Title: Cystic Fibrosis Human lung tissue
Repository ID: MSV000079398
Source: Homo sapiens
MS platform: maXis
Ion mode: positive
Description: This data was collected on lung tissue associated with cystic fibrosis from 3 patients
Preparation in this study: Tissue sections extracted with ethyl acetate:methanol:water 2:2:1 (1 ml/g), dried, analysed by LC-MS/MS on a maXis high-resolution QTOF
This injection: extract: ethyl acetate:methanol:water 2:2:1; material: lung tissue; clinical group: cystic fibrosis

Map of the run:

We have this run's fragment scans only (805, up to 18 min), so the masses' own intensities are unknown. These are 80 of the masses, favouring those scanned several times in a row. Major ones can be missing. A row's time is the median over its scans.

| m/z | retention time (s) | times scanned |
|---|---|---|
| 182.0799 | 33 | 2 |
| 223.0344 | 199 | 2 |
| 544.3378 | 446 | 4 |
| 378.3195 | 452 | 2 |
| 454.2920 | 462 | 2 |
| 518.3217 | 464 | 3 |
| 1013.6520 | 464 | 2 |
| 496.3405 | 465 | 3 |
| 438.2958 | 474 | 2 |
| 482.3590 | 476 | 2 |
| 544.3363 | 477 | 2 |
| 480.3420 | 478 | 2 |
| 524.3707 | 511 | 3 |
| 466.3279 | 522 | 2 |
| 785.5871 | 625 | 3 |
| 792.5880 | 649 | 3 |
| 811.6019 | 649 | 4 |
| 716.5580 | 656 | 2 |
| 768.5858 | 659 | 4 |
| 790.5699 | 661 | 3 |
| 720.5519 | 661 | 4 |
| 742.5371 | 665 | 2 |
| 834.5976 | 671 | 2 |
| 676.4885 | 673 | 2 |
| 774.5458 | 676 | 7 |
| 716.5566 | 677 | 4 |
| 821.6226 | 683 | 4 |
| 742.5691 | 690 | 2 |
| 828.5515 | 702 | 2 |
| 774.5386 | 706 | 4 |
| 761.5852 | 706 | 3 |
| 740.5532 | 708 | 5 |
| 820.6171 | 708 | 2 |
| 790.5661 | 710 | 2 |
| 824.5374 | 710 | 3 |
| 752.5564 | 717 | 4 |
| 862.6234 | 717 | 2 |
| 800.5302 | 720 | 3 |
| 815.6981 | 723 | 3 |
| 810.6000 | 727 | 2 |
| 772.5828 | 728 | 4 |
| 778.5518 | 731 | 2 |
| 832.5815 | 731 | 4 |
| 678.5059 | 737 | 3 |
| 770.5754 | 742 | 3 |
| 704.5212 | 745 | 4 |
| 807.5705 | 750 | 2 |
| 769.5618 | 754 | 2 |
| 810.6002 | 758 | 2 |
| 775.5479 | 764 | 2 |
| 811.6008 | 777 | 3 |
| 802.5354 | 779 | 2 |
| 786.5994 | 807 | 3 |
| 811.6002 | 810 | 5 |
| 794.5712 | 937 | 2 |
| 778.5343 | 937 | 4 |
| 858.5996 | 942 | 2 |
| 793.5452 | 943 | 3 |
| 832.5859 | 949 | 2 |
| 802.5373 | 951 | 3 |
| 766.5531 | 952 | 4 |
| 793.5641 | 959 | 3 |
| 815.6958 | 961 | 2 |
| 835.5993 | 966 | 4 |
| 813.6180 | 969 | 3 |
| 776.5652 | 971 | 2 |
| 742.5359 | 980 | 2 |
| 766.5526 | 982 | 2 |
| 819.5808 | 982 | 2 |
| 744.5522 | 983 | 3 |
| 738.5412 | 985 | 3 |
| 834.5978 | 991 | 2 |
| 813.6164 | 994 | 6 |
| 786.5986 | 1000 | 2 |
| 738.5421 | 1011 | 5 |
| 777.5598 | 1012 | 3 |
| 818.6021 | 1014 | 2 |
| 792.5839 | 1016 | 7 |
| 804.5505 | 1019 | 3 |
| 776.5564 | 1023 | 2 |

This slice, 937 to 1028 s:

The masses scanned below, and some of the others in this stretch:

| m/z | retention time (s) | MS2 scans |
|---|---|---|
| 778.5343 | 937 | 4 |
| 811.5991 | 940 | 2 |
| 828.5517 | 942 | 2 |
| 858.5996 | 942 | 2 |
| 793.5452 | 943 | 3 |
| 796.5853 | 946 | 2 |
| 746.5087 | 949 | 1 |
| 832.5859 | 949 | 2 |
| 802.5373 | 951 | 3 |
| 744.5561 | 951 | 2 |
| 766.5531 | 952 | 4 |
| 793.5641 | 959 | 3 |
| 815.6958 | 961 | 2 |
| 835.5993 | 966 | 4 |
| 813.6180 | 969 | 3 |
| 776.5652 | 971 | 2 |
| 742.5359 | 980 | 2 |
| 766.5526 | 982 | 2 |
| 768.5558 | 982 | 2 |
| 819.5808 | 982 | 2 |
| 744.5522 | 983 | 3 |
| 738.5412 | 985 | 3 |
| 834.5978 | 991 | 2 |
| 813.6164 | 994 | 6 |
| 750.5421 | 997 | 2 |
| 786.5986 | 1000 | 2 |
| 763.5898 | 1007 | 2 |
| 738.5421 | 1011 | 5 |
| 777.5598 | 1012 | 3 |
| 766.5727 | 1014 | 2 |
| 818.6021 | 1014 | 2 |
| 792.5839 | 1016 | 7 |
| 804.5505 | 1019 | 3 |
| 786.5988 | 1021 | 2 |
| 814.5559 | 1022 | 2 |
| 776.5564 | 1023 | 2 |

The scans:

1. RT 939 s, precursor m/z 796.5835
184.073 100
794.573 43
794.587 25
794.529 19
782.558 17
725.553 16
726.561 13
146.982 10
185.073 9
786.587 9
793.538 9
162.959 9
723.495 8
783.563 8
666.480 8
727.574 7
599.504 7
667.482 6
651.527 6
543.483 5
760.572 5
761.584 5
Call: Ion formula probably C45H83NO8P+.

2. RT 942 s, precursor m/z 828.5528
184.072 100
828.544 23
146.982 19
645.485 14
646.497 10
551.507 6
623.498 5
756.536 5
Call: Ion formula probably C46H80NNaO8P+. Likely class: Glycerophospholipids.

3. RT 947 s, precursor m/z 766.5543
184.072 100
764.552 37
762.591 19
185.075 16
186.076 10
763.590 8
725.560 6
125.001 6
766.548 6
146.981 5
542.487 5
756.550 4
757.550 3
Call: Ion C40H81NO10P+, likely [M+H]+ of C40H80NO10P; structure open. Likely class: Glycerophospholipids. This scan alone may not settle the call.

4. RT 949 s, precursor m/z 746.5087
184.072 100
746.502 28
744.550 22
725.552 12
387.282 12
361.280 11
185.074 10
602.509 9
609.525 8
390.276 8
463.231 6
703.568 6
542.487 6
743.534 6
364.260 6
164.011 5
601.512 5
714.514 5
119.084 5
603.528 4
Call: Ion formula probably C43H73NO7P+.
Peaks: 609.525 C41H69O3+; 364.260 C18H39NO4P+; 164.011 C4H7NO4P+

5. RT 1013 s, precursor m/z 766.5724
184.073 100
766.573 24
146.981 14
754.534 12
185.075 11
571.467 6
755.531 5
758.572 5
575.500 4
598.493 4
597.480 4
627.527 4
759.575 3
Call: Ion formula probably C44H81NO7P+. Likely class: Glycerophospholipids.
Peaks: 766.573 C44H81NO7P+ (precursor); 598.493 C35H69NO4P+

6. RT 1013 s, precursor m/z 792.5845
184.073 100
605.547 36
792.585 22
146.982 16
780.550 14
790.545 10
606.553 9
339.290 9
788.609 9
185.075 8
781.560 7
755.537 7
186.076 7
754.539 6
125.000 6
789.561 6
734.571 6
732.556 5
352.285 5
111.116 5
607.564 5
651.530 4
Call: Likely the lipid PC O-38:6 (C46H82NO7P, [M+H]+).
Peaks: 792.585 C46H83NO7P+ (precursor); 607.564 C39H75O4+; 352.285 C21H38NO3+; 339.290 C21H39O3+; 111.116 C8H15+

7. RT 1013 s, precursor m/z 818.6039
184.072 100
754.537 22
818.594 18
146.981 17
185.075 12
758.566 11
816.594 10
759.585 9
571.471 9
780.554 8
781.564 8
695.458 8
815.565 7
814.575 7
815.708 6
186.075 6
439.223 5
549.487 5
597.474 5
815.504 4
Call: A weak lead: PC O-40:7, C48H84NO7P, [M+H]+. This scan alone may not settle the call.
Peaks: 571.471 C37H63O4+; 549.487 C35H65O4+

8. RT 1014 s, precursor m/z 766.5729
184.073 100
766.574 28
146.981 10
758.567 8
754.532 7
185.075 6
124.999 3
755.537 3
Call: Ion formula probably C44H81NO7P+.

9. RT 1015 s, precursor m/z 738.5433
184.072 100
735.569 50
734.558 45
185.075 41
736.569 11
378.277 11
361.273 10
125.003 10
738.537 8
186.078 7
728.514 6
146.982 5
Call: Ion formula probably C42H77NO7P+. Much of the strong signal is not assigned to this ion.

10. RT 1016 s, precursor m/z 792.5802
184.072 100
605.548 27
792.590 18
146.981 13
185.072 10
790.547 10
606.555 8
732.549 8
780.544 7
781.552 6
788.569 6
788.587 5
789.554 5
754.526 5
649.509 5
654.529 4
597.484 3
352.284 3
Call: Ion formula probably C46H83NO7P+.
Peaks: 792.590 C46H83NO7P+ (precursor); 606.555 C35H77NO4P+; 605.548 C39H73O4+

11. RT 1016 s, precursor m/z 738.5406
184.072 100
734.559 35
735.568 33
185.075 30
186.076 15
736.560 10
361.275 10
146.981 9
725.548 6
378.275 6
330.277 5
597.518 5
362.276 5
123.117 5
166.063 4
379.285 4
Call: Ion formula probably C42H77NO7P+.

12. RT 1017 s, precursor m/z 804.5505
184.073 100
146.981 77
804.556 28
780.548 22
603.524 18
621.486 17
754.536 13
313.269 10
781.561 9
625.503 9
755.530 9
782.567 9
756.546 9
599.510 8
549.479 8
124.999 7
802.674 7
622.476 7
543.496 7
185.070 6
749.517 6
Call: Ion C46H79NO8P+, likely [M+H]+ of C46H78NO8P; structure open. This scan alone may not settle the call.
Peaks: 804.556 C46H79NO8P+ (precursor); 754.536 C42H77NO8P+ (C4H2 lost); 749.517 C43H74O8P+ (C3H5N lost)

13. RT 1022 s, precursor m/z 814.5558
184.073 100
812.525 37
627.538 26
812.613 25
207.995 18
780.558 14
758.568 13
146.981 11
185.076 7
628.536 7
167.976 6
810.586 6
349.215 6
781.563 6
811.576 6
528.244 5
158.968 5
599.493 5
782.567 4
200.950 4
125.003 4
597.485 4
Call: Ion formula probably C44H81NO10P+.
Peaks: 758.568 C42H81NO8P+ (C2O2 lost); 627.538 C41H71O4+; 158.968 CH4O7P+

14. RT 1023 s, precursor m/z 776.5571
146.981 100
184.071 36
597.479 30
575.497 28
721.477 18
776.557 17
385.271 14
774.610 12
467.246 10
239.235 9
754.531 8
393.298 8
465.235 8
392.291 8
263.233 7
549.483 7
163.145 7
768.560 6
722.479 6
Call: Ion formula probably C45H79NO7P+.

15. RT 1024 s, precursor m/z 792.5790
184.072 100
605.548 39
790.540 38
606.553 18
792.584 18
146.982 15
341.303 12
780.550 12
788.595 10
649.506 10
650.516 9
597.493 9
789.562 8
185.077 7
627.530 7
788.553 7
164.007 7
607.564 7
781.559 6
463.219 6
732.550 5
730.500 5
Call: A weak lead: PC 34:1;O2, C42H82NO10P, [M+H]+. This scan alone may not settle the call.
Peaks: 792.584 C42H83NO10P+ (precursor); 732.550 C40H79NO8P+ (C2H4O2 lost); 730.500 C39H73NO9P+; 649.506 C39H69O7+; 607.564 C39H75O4+; 605.548 C39H73O4+; 597.493 C39H65O4+; 341.303 C21H41O3+

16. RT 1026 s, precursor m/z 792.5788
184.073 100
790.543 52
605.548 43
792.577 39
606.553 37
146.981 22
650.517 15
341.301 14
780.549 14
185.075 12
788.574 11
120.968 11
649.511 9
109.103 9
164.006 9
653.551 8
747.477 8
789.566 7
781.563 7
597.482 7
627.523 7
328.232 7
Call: Likely the lipid PC 34:1;O2 (C42H82NO10P, [M+H]+). This scan alone may not settle the call.
Peaks: 792.577 C42H83NO10P+ (precursor); 653.551 C36H78O7P+; 120.968 C2H2O4P+

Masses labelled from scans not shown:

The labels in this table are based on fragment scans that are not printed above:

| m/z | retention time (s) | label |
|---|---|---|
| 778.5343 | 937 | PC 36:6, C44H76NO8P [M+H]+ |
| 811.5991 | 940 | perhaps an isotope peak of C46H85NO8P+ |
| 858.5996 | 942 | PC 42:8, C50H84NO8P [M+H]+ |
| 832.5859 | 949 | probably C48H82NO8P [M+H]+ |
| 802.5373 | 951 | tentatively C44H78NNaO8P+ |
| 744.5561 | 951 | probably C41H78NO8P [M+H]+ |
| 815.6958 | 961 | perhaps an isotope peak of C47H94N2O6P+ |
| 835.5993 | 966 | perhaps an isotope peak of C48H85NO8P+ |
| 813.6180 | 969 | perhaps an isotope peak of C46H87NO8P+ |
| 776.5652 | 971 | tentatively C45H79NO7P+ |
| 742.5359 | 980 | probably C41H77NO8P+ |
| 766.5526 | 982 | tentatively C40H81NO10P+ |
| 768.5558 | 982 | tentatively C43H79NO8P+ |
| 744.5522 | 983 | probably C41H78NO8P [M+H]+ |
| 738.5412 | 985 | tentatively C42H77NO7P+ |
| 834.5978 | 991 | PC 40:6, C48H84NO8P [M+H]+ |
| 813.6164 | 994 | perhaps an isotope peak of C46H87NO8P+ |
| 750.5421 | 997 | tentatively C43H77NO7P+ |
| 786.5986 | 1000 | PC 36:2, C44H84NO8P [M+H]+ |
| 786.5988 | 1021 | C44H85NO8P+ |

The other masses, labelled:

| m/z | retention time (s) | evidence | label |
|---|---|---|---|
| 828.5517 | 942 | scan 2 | tentatively C46H80NNaO8P+ |
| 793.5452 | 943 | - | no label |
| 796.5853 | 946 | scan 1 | tentatively C45H83NO8P+ |
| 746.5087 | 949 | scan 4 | tentatively C43H73NO7P+ |
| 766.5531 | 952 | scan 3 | probably C40H80NO10P [M+H]+ |
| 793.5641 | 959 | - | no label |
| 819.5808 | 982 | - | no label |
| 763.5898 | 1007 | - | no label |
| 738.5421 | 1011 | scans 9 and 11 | tentatively C42H77NO7P+ (the spectrum may be mixed) |
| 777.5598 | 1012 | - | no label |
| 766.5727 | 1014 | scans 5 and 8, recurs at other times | tentatively C44H81NO7P+ (perhaps background, or a peak's tail) |
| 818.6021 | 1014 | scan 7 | tentatively PC O-40:7, C48H84NO7P [M+H]+ |
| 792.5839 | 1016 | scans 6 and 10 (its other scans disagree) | likely PC O-38:6, C46H82NO7P [M+H]+ |
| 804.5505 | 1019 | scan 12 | probably C46H78NO8P [M+H]+ |
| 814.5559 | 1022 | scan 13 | tentatively C44H81NO10P+ |
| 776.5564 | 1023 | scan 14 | tentatively C45H79NO7P+ |